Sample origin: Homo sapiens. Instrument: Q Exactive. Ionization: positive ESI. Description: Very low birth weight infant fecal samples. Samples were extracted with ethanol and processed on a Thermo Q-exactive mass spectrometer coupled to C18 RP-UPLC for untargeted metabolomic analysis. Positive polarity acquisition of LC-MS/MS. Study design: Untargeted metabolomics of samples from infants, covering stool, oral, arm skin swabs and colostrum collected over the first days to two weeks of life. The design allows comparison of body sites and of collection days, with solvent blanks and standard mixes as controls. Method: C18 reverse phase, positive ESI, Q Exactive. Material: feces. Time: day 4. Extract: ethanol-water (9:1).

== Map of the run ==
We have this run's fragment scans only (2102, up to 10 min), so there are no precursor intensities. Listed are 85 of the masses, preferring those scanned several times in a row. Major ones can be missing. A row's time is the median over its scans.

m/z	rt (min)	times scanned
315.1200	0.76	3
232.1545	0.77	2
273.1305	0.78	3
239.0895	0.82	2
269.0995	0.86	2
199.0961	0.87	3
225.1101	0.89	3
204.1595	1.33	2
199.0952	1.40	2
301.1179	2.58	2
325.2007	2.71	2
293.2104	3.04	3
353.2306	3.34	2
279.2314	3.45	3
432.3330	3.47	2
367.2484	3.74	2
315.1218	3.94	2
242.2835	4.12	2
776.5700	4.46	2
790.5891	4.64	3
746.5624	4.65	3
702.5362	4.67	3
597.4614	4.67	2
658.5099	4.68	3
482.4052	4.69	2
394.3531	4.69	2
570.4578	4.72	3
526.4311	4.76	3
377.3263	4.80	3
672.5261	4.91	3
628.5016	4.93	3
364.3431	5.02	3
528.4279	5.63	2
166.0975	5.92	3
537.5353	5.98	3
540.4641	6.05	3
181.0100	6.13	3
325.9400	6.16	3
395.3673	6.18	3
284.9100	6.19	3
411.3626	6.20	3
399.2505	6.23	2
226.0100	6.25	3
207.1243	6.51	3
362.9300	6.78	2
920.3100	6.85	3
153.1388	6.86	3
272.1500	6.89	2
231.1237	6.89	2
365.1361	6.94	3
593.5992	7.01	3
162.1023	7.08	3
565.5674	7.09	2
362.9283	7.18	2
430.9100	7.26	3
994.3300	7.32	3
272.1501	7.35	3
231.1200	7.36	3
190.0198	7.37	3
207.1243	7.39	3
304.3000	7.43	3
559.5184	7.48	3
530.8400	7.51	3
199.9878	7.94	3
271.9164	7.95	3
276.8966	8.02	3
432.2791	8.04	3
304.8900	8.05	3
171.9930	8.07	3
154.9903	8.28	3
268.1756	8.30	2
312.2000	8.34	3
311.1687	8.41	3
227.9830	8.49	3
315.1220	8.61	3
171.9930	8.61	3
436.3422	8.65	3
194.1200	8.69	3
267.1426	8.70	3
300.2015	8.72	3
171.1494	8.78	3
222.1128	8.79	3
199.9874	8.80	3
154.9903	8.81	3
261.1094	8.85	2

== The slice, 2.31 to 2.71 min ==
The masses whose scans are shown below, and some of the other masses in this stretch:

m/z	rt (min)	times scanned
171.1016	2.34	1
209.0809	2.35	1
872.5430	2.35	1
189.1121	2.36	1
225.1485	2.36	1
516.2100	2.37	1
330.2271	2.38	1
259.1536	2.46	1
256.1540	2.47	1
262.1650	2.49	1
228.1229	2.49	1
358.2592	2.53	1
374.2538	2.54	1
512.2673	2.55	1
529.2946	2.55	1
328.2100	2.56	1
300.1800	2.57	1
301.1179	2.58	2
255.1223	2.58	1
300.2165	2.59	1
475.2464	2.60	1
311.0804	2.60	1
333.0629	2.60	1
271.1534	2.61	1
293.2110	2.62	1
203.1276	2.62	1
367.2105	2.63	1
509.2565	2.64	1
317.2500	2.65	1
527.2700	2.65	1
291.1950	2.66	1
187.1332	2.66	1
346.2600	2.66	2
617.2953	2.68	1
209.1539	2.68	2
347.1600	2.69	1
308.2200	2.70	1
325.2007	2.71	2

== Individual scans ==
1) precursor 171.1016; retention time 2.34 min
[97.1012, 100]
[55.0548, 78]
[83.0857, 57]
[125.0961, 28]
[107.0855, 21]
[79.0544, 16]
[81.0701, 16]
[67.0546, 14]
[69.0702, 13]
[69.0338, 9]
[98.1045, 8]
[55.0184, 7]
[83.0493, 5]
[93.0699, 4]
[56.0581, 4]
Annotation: Composition C9H15O3+; not identified further. (p = 1.00). Class: Lactones.
Assigned peaks:
55.0184 C3H3O+
55.0548 C4H7+
67.0546 C5H7+
69.0338 C4H5O+
69.0702 C5H9+
79.0544 C6H7+ (loss of C3H8O3)
81.0701 C6H9+ (loss of C3H6O3)
83.0493 C5H7O+ (loss of C4H8O2)
83.0857 C6H11+ (loss of C3H4O3)
93.0699 C7H9+ (loss of C2H6O3)
97.1012 C7H13+ (loss of C2H2O3)
107.0855 C8H11+ (loss of CH2O2 + H2O)
125.0961 C8H13O+ (loss of CH2O2)

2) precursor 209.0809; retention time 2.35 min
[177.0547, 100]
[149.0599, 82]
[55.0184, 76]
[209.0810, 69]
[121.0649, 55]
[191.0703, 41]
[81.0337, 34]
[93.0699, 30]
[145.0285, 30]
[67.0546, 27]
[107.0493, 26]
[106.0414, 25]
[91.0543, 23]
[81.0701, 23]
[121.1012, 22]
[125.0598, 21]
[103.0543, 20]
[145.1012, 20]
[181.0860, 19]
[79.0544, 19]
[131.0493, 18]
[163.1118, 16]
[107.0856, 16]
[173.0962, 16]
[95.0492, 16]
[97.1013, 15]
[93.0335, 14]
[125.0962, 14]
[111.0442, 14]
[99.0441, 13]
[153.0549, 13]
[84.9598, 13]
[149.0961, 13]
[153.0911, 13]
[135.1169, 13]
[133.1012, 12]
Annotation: Composition C11H13O4+; not identified further. (p = 1.00).
Assigned peaks:
55.0184 C3H3O+
67.0546 C5H7+
79.0544 C6H7+
81.0337 C5H5O+
81.0701 C6H9+
91.0543 C7H7+
93.0335 C6H5O+
93.0699 C7H9+
95.0492 C6H7O+
99.0441 C5H7O2+
103.0543 C8H7+
106.0414 C7H6O+•
107.0493 C7H7O+
107.0856 C8H11+
111.0442 C6H7O2+ (loss of C5H6O2)
121.0649 C8H9O+ (loss of C3H4O3)
121.1012 C9H13+ (loss of C2O4)
125.0598 C7H9O2+ (loss of C4H4O2)
125.0962 C8H13O+ (loss of C3O3)
131.0493 C9H7O+ (loss of C2H6O3)
145.0285 C9H5O2+
149.0599 C9H9O2+ (loss of C2H4O2)
153.0549 C8H9O3+ (loss of C3H4O)
153.0911 C9H13O2+ (loss of C2O2)
177.0547 C10H9O3+ (loss of CH4O)
181.0860 C10H13O3+ (loss of CO)
191.0703 C11H11O3+ (loss of H2O)
209.0810 precursor

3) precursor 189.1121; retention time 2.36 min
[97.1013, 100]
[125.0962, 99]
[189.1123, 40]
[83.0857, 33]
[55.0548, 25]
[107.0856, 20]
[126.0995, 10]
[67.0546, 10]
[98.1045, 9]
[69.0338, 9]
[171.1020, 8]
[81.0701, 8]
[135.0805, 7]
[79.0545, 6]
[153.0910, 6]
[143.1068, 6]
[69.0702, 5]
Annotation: Ion C9H17O4+, likely [M+H]+ of C9H16O4; structure open. (p = 0.98). Class: Fatty Acyls.
Chance of each structure for C9H16O4 [M+H]+:
26% Azelaic acid, O=C(O)CCCCCCCC(=O)O
3% 3-ethylheptanedioic acid, CCC(CCCC(=O)O)CC(=O)O
3% 3,4-dimethylheptanedioic acid, CC(CCC(=O)O)C(C)CC(=O)O
68% none of these
Assigned peaks:
55.0548 C4H7+
67.0546 C5H7+
69.0338 C4H5O+
69.0702 C5H9+
79.0545 C6H7+
81.0701 C6H9+
83.0857 C6H11+
97.1013 C7H13+ (loss of C2H4O4)
107.0856 C8H11+
125.0962 C8H13O+ (loss of CH2O2 + H2O)
135.0805 C9H11O+ (loss of 3 H2O)
143.1068 C8H15O2+ (loss of CH2O2)
153.0910 C9H13O2+ (loss of 2 H2O)
171.1020 C9H15O3+ (loss of H2O)
189.1123 precursor

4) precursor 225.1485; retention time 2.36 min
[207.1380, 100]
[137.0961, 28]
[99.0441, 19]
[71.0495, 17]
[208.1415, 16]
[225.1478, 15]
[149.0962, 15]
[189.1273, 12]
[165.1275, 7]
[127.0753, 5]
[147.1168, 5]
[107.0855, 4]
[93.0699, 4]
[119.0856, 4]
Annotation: Ion C13H21O3+, likely [M+H]+ of C13H20O3; structure open. (p = 0.90).
Assigned peaks:
71.0495 C4H7O+
93.0699 C7H9+
99.0441 C5H7O2+
107.0855 C8H11+
119.0856 C9H11+
127.0753 C7H11O2+ (loss of C6H10O)
137.0961 C9H13O+ (loss of C4H8O2)
147.1168 C11H15+ (loss of C2H6O3)
149.0962 C10H13O+ (loss of C3H8O2)
165.1275 C11H17O+ (loss of C2H4O2)
189.1273 C13H17O+ (loss of 2 H2O)
207.1380 C13H19O2+ (loss of H2O)
225.1478 precursor

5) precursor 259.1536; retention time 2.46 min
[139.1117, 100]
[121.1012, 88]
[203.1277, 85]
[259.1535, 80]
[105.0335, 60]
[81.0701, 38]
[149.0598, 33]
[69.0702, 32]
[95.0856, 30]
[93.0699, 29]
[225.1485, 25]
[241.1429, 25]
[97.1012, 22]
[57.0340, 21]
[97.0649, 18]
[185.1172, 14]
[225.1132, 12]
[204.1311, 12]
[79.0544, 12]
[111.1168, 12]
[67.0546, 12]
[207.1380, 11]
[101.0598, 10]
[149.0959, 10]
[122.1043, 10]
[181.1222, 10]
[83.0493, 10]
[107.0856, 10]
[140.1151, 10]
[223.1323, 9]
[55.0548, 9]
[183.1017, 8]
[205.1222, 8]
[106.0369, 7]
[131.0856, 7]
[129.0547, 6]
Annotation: Ion C13H23O5+, likely [M+H]+ of C13H22O5; structure open. (p = 0.78).
Chance of each structure for C13H22O5 [M+H]+:
9% 10-(oxiran-2-ylmethoxy)-10-oxodecanoic acid, O=C(O)CCCCCCCCC(=O)OCC1CO1
3% O=C1CCCCCCCCC(=O)OCC(O)CO1 (in silico)
88% none of these
Assigned peaks:
55.0548 C4H7+
57.0340 C3H5O+
67.0546 C5H7+
69.0702 C5H9+
79.0544 C6H7+
81.0701 C6H9+
83.0493 C5H7O+
93.0699 C7H9+
95.0856 C7H11+
97.0649 C6H9O+
97.1012 C7H13+
101.0598 C5H9O2+
105.0335 C7H5O+
107.0856 C8H11+
111.1168 C8H15+
121.1012 C9H13+
129.0547 C6H9O3+
131.0856 C10H11+
139.1117 C9H15O+
149.0959 C10H13O+
181.1222 C11H17O2+ (loss of C2H6O3)
183.1017 C10H15O3+ (loss of C3H8O2)
185.1172 C10H17O3+ (loss of C3H6O2)
203.1277 C10H19O4+ (loss of C3H4O)
205.1222 C13H17O2+ (loss of 3 H2O)
223.1323 C13H19O3+ (loss of 2 H2O)
225.1132 C12H17O4+
241.1429 C13H21O4+ (loss of H2O)
259.1535 precursor

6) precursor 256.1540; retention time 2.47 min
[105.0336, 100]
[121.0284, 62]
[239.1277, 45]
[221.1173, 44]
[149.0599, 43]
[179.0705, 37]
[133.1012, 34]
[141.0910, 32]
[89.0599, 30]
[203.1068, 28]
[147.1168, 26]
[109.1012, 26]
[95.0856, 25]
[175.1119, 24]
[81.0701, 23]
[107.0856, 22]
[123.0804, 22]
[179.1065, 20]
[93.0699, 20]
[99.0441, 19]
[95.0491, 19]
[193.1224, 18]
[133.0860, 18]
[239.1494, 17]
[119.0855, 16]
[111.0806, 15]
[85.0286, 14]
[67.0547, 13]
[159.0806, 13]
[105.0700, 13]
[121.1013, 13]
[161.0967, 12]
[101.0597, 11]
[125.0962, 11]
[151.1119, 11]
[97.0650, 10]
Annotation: Ion C13H22NO4+, likely [M+NH4]+ of C13H18O4; structure open. (p = 0.96).
Assigned peaks:
67.0547 C5H7+
81.0701 C6H9+
85.0286 C4H5O2+
89.0599 C4H9O2+
93.0699 C7H9+
95.0491 C6H7O+
95.0856 C7H11+
97.0650 C6H9O+
99.0441 C5H7O2+
101.0597 C5H9O2+
105.0336 C7H5O+
105.0700 C8H9+
107.0856 C8H11+
109.1012 C8H13+
111.0806 C7H11O+
119.0855 C9H11+
121.0284 C7H5O2+
121.1013 C9H13+
123.0804 C8H11O+
125.0962 C8H13O+
133.0860 C6H13O3+
133.1012 C10H13+
141.0910 C8H13O2+
147.1168 C11H15+
151.1119 C10H15O+
159.0806 C11H11O+
161.0967 C11H13O+
175.1119 C12H15O+
179.0705 C10H11O3+
179.1065 C11H15O2+ (loss of C2H7NO2)
193.1224 C12H17O2+ (loss of CH5NO2)
203.1068 C13H15O2+ (loss of 2 H2O + NH3)
221.1173 C13H17O3+ (loss of H2O + NH3)
239.1277 C13H19O4+ (loss of NH3)

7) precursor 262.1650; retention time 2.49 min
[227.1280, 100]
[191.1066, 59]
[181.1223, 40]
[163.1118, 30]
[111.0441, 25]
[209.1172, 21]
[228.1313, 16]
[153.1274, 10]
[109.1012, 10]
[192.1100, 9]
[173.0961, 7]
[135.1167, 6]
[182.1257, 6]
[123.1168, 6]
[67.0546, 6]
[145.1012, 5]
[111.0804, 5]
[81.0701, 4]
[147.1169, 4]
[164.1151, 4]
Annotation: Ion C12H24NO5+, likely [M+NH4]+ of C12H20O5; structure open. (p = 0.99).
Assigned peaks:
67.0546 C5H7+
81.0701 C6H9+
109.1012 C8H13+
111.0441 C6H7O2+
111.0804 C7H11O+
123.1168 C9H15+
135.1167 C10H15+
145.1012 C11H13+
147.1169 C11H15+
153.1274 C10H17O+
163.1118 C11H15O+
173.0961 C12H13O+
181.1223 C11H17O2+
191.1066 C12H15O2+
209.1172 C12H17O3+ (loss of 2 H2O + NH3)
227.1280 C12H19O4+ (loss of H2O + NH3)

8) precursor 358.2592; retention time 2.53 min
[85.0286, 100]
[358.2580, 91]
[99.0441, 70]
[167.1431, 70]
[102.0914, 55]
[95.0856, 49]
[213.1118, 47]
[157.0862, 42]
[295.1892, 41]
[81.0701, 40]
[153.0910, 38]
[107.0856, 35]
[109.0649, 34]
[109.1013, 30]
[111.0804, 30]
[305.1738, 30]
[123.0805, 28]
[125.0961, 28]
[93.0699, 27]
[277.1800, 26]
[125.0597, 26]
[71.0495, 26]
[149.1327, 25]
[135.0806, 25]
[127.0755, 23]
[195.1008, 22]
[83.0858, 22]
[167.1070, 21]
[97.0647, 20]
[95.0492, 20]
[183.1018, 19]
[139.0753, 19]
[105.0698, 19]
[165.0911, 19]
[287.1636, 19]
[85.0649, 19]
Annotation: [M+H]+ of CAR 12:1;O, C19H35NO5 (rule-based lipid annotation). Only the carbons, unsaturation and extra oxygens of the chain are known.
Assigned peaks:
71.0495 C4H7O+
81.0701 C6H9+
83.0858 C6H11+
85.0286 C4H5O2+
85.0649 C5H9O+
93.0699 C7H9+
95.0492 C6H7O+
95.0856 C7H11+
97.0647 C6H9O+
99.0441 C5H7O2+
102.0914 C5H12NO+
105.0698 C8H9+
107.0856 C8H11+
109.0649 C7H9O+
109.1013 C8H13+
111.0804 C7H11O+
123.0805 C8H11O+
125.0597 C7H9O2+
125.0961 C8H13O+
127.0755 C7H11O2+
135.0806 C9H11O+
139.0753 C8H11O2+
149.1327 C11H17+
153.0910 C9H13O2+
157.0862 C8H13O3+
165.0911 C10H13O2+
167.1070 C10H15O2+
167.1431 C11H19O+
183.1018 C10H15O3+
195.1008 C11H15O3+
213.1118 C11H17O4+
277.1800 C17H25O3+
295.1892 C17H27O4+
358.2580 precursor

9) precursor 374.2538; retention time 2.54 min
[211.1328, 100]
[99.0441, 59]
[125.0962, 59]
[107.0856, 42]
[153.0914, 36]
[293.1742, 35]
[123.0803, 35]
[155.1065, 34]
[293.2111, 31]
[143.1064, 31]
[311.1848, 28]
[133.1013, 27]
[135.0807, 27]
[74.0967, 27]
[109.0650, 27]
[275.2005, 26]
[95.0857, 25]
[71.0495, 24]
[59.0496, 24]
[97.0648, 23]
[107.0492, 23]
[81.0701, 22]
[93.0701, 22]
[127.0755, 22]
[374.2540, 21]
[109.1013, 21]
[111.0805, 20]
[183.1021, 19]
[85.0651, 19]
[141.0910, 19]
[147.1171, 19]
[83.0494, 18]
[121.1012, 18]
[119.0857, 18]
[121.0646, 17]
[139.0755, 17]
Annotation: Composition C19H36NO6+; not identified further. (p = 0.93).
Assigned peaks:
59.0496 C3H7O+
71.0495 C4H7O+
81.0701 C6H9+
83.0494 C5H7O+
85.0651 C5H9O+
93.0701 C7H9+
95.0857 C7H11+
97.0648 C6H9O+
99.0441 C5H7O2+
107.0492 C7H7O+
107.0856 C8H11+
109.0650 C7H9O+
109.1013 C8H13+
111.0805 C7H11O+
119.0857 C9H11+
121.0646 C8H9O+
121.1012 C9H13+
123.0803 C8H11O+
125.0962 C8H13O+
127.0755 C7H11O2+
133.1013 C10H13+
135.0807 C9H11O+
139.0755 C8H11O2+
141.0910 C8H13O2+
143.1064 C8H15O2+
147.1171 C11H15+
153.0914 C9H13O2+
155.1065 C9H15O2+
183.1021 C10H15O3+
211.1328 C12H19O3+
275.2005 C18H27O2+
293.1742 C17H25O4+
293.2111 C18H29O3+
311.1848 C17H27O5+
374.2540 precursor

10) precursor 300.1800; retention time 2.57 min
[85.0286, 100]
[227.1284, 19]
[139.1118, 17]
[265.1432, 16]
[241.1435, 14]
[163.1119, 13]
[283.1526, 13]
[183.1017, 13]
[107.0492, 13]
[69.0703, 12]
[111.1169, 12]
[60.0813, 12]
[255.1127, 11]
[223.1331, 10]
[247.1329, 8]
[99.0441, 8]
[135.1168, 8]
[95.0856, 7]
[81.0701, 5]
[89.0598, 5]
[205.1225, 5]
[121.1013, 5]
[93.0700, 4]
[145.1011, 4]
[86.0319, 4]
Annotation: Fragments are those of a acylcarnitine. Mass fits CAR 8:2;O, C15H25NO5, as [M+H]+. Only the carbons, unsaturation and extra oxygens of the chain are known.
Assigned peaks:
60.0813 C3H10N+
69.0703 C5H9+
81.0701 C6H9+
85.0286 C4H5O2+
89.0598 C4H9O2+
93.0700 C7H9+
95.0856 C7H11+
99.0441 C5H7O2+
107.0492 C7H7O+
111.1169 C8H15+
121.1013 C9H13+
135.1168 C10H15+
139.1118 C9H15O+
145.1011 C11H13+
163.1119 C11H15O+
183.1017 C10H15O3+
205.1225 C13H17O2+
223.1331 C13H19O3+ (loss of C2H7NO2)
227.1284 C12H19O4+ (loss of C3H7NO)
241.1435 C13H21O4+ (loss of C2H5NO)
247.1329 C15H19O3+ (loss of 2 H2O + NH3)
265.1432 C15H21O4+ (loss of H2O + NH3)
283.1526 C15H23O5+ (loss of NH3)

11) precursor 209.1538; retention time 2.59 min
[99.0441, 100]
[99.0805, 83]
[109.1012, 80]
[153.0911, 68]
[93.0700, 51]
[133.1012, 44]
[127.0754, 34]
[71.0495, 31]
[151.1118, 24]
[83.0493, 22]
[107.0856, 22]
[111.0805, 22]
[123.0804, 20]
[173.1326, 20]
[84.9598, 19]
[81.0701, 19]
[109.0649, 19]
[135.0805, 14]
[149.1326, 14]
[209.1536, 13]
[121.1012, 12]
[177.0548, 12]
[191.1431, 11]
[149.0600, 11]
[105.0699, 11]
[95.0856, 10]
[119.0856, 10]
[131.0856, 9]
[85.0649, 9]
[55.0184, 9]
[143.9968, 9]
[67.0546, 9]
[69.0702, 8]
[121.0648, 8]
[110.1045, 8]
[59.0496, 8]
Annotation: Composition C13H21O2+; not identified further. (p = 1.00).
Assigned peaks:
55.0184 C3H3O+
59.0496 C3H7O+
67.0546 C5H7+
69.0702 C5H9+
71.0495 C4H7O+
81.0701 C6H9+
83.0493 C5H7O+
85.0649 C5H9O+
93.0700 C7H9+
95.0856 C7H11+
99.0441 C5H7O2+
99.0805 C6H11O+
105.0699 C8H9+
107.0856 C8H11+
109.0649 C7H9O+
109.1012 C8H13+
111.0805 C7H11O+ (loss of C6H10O)
119.0856 C9H11+ (loss of C4H10O2)
121.0648 C8H9O+ (loss of C5H12O)
121.1012 C9H13+ (loss of C4H8O2)
123.0804 C8H11O+ (loss of C5H10O)
127.0754 C7H11O2+ (loss of C6H10)
131.0856 C10H11+
133.1012 C10H13+ (loss of C3H8O2)
135.0805 C9H11O+ (loss of C4H10O)
149.1326 C11H17+ (loss of C2H4O2)
151.1118 C10H15O+ (loss of C3H6O)
153.0911 C9H13O2+ (loss of C4H8)
173.1326 C13H17+ (loss of 2 H2O)
191.1431 C13H19O+ (loss of H2O)
209.1536 precursor

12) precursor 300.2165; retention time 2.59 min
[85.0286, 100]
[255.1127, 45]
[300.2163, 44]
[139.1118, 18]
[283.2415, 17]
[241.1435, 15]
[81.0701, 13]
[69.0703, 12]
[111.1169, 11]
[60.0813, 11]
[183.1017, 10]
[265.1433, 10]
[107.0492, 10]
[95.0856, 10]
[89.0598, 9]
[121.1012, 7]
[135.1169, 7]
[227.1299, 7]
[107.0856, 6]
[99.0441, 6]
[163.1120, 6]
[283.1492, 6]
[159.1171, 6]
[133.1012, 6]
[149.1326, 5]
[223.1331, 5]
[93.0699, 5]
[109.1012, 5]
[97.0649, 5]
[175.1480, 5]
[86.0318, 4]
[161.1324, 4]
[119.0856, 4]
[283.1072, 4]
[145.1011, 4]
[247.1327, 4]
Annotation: Lipid: CAR 9:1 (C16H29NO4, [M+H]+). Double-bond position and branching are not determined.
Assigned peaks:
60.0813 C3H10N+
69.0703 C5H9+
81.0701 C6H9+
85.0286 C4H5O2+
93.0699 C7H9+
95.0856 C7H11+
97.0649 C6H9O+
99.0441 C5H7O2+
107.0492 C7H7O+
107.0856 C8H11+
109.1012 C8H13+
111.1169 C8H15+
119.0856 C9H11+
121.1012 C9H13+
133.1012 C10H13+
135.1169 C10H15+
139.1118 C9H15O+
145.1011 C11H13+
149.1326 C11H17+
159.1171 C12H15+
161.1324 C12H17+
163.1120 C11H15O+
175.1480 C13H19+
183.1017 C10H15O3+
223.1331 C13H19O3+
241.1435 C13H21O4+ (loss of C3H9N)
300.2163 precursor

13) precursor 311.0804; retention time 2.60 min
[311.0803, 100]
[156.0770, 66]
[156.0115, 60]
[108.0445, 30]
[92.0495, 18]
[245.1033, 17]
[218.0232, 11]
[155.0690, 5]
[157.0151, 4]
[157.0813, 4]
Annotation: C12H14N4O4S, seen as [M+H]+. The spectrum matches Sulfadimethoxine, COc1cc(NS(=O)(=O)c2ccc(N)cc2)nc(OC)n1 (MSI level 2). The isomer Sulfadoxine (COc1ncnc(NS(=O)(=O)c2ccc(N)cc2)c1OC) fits about as well. (Benzenoids / Benzene and substituted derivatives).
Assigned peaks:
92.0495 C6H6N+
108.0445 C6H6NO+
156.0115 C6H6NO2S+
156.0770 C6H10N3O2+
218.0232 C6H8N3O4S+ (loss of C6H7N)
245.1033 C12H13N4O2+ (loss of H2O2S)
311.0803 precursor

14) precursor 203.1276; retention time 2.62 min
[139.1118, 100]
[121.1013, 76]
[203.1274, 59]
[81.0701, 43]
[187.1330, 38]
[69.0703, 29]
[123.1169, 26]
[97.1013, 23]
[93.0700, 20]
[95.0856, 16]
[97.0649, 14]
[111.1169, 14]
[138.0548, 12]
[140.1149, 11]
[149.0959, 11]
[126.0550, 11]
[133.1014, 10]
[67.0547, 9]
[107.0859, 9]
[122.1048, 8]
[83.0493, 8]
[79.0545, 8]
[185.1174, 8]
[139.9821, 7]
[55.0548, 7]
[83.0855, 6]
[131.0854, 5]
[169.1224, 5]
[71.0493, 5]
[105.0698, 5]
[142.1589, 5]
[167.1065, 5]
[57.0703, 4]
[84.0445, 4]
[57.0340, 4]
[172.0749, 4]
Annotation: Ion C10H19O4+, likely [M+H]+ of C10H18O4; structure open. (p = 0.95). Class: Fatty Acyls.
Chance of each structure for C10H18O4 [M+H]+:
50% Sebacic acid, O=C(O)CCCCCCCCC(=O)O
50% none of these
Assigned peaks:
55.0548 C4H7+
57.0340 C3H5O+
57.0703 C4H9+
67.0547 C5H7+
69.0703 C5H9+
71.0493 C4H7O+
79.0545 C6H7+
81.0701 C6H9+
83.0493 C5H7O+
83.0855 C6H11+
93.0700 C7H9+
95.0856 C7H11+
97.0649 C6H9O+
97.1013 C7H13+
105.0698 C8H9+
107.0859 C8H11+
111.1169 C8H15+ (loss of C2H4O4)
121.1013 C9H13+
123.1169 C9H15+ (loss of CH4O4)
131.0854 C10H11+
139.1118 C9H15O+ (loss of CH2O2 + H2O)
149.0959 C10H13O+ (loss of 3 H2O)
167.1065 C10H15O2+ (loss of 2 H2O)
185.1174 C10H17O3+ (loss of H2O)
203.1274 precursor

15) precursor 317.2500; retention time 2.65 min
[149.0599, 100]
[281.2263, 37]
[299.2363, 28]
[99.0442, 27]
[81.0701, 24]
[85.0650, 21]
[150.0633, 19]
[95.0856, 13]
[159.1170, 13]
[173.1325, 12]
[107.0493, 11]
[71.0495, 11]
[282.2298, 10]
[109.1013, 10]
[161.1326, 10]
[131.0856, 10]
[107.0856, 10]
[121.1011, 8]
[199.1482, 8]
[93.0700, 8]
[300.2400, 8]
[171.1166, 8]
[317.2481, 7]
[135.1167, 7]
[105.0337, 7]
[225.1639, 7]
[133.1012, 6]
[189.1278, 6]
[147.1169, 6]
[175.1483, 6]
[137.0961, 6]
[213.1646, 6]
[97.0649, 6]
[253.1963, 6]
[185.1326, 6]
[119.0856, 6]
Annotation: Ion C21H33O2+, likely [M+H]+ of C21H32O2; structure open. (p = 0.93).
Chance of each structure for C21H32O2 [M+H]+:
29% 5beta-pregnan-3,20-dione, CC(=O)C1CCC2C3CCC4CC(=O)CCC4(C)C3CCC12C
71% none of these
Assigned peaks:
71.0495 C4H7O+
81.0701 C6H9+
85.0650 C5H9O+
93.0700 C7H9+
95.0856 C7H11+
97.0649 C6H9O+
99.0442 C5H7O2+
105.0337 C7H5O+
107.0493 C7H7O+
107.0856 C8H11+
109.1013 C8H13+
119.0856 C9H11+
121.1011 C9H13+
131.0856 C10H11+
133.1012 C10H13+
135.1167 C10H15+
137.0961 C9H13O+
147.1169 C11H15+
149.0599 C9H9O2+
159.1170 C12H15+
161.1326 C12H17+
171.1166 C13H15+
173.1325 C13H17+
175.1483 C13H19+
185.1326 C14H17+
189.1278 C13H17O+
199.1482 C15H19+
213.1646 C16H21+
253.1963 C19H25+
281.2263 C21H29+ (loss of 2 H2O)
299.2363 C21H31O+ (loss of H2O)
317.2481 precursor

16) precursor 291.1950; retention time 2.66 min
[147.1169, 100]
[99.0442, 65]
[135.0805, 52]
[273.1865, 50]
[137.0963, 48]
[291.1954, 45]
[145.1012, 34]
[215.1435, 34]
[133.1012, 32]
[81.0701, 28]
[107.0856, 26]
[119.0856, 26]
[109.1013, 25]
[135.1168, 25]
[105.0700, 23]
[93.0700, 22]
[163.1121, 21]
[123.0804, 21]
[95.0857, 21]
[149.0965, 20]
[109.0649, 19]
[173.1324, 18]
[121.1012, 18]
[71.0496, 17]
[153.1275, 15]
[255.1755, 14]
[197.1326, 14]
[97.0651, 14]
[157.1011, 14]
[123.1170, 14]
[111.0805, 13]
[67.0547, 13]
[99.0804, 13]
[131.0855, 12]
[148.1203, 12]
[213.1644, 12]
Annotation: Composition C18H27O3+; not identified further. (p = 1.00).
Assigned peaks:
67.0547 C5H7+
71.0496 C4H7O+
81.0701 C6H9+
93.0700 C7H9+
95.0857 C7H11+
97.0651 C6H9O+
99.0442 C5H7O2+
99.0804 C6H11O+
105.0700 C8H9+
107.0856 C8H11+
109.0649 C7H9O+
109.1013 C8H13+
111.0805 C7H11O+
119.0856 C9H11+
121.1012 C9H13+
123.0804 C8H11O+
123.1170 C9H15+
131.0855 C10H11+
133.1012 C10H13+
135.0805 C9H11O+
135.1168 C10H15+
137.0963 C9H13O+
145.1012 C11H13+
147.1169 C11H15+
149.0965 C10H13O+
153.1275 C10H17O+
157.1011 C12H13+
163.1121 C11H15O+
173.1324 C13H17+
197.1326 C15H17+
213.1644 C16H21+ (loss of C2H6O3)
215.1435 C15H19O+ (loss of C3H8O2)
255.1755 C18H23O+ (loss of 2 H2O)
273.1865 C18H25O2+ (loss of H2O)
291.1954 precursor

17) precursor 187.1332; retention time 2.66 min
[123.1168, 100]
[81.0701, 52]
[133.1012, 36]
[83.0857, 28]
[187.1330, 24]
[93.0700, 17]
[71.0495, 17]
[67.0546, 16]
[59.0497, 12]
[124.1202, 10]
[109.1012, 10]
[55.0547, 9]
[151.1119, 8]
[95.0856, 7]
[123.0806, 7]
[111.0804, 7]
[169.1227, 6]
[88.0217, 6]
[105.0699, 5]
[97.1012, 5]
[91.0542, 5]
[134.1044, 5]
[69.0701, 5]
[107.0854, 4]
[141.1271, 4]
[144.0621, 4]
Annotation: Composition C10H19O3+; not identified further. (p = 1.00).
Assigned peaks:
55.0547 C4H7+
59.0497 C3H7O+
67.0546 C5H7+
69.0701 C5H9+
71.0495 C4H7O+
81.0701 C6H9+
83.0857 C6H11+
91.0542 C7H7+
93.0700 C7H9+
95.0856 C7H11+ (loss of C3H8O3)
97.1012 C7H13+ (loss of C3H6O3)
105.0699 C8H9+
107.0854 C8H11+
109.1012 C8H13+ (loss of C2H6O3)
111.0804 C7H11O+ (loss of C3H8O2)
123.0806 C8H11O+
123.1168 C9H15+ (loss of CH2O2 + H2O)
133.1012 C10H13+ (loss of 3 H2O)
141.1271 C9H17O+ (loss of CH2O2)
151.1119 C10H15O+ (loss of 2 H2O)
169.1227 C10H17O2+ (loss of H2O)
187.1330 precursor

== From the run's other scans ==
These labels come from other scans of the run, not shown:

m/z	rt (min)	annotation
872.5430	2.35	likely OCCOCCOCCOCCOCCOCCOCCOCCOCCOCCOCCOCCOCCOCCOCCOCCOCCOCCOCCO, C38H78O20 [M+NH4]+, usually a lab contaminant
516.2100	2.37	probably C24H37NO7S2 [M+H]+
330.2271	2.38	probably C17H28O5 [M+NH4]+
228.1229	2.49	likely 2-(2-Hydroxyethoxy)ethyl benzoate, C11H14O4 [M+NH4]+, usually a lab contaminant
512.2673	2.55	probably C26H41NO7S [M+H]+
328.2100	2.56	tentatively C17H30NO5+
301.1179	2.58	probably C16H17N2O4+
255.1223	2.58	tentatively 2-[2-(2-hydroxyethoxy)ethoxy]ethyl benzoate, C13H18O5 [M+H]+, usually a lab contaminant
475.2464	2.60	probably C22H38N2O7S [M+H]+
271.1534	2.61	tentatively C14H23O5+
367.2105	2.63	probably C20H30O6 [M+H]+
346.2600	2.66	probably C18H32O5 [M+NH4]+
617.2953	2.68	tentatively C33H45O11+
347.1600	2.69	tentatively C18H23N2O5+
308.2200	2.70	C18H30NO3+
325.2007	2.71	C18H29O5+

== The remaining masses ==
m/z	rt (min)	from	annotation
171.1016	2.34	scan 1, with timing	probably [M+H-H2O]+ of the molecule that gives 189.1121 (C9H16O4)
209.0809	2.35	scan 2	C11H13O4+
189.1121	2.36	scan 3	probably C9H16O4 [M+H]+
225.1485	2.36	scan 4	probably C13H20O3 [M+H]+
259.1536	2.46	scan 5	probably C13H22O5 [M+H]+
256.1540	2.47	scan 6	probably C13H18O4 [M+NH4]+
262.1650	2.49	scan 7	probably C12H20O5 [M+NH4]+
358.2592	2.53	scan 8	CAR 12:1;O, C19H35NO5 [M+H]+
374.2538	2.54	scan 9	C19H36NO6+
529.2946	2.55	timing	probably [M+NH4]+ of the molecule that gives 512.2673 (C26H41NO7S)
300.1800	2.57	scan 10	CAR 8:2;O, C15H25NO5 [M+H]+
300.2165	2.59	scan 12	CAR 9:1, C16H29NO4 [M+H]+
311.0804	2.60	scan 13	putatively Sulfadimethoxine or an isomer, C12H14N4O4S [M+H]+, often an added standard
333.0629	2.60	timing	probably [M+Na]+ of the molecule that gives 311.0804 (putatively Sulfadimethoxine or an isomer), often an added standard
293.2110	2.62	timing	probably [M+H-2H2O]+ of the molecule that gives 346.2600 (C18H32O5)
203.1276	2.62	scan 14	probably C10H18O4 [M+H]+
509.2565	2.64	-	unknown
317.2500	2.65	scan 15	probably C21H32O2 [M+H]+
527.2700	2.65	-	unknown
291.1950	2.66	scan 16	C18H27O3+
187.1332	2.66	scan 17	C10H19O3+
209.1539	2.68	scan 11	C13H21O2+

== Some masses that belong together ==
- At 2.36 min, 2 masses probably come from one molecule, C9H16O4: 189.1121 [M+H]+ and 171.1016 [M+H-H2O]+.
- At 2.55 min, 2 masses probably come from one molecule, C26H41NO7S: 512.2673 [M+H]+ and 529.2946 [M+NH4]+.
- At 2.60 min, 2 masses probably come from one molecule, putatively Sulfadimethoxine or an isomer (C12H14N4O4S), often an added standard: 311.0804 [M+H]+ and 333.0629 [M+Na]+.
- At 2.66 min, 2 masses probably come from one molecule, C18H32O5: 346.2600 [M+NH4]+ and 293.2110 [M+H-2H2O]+.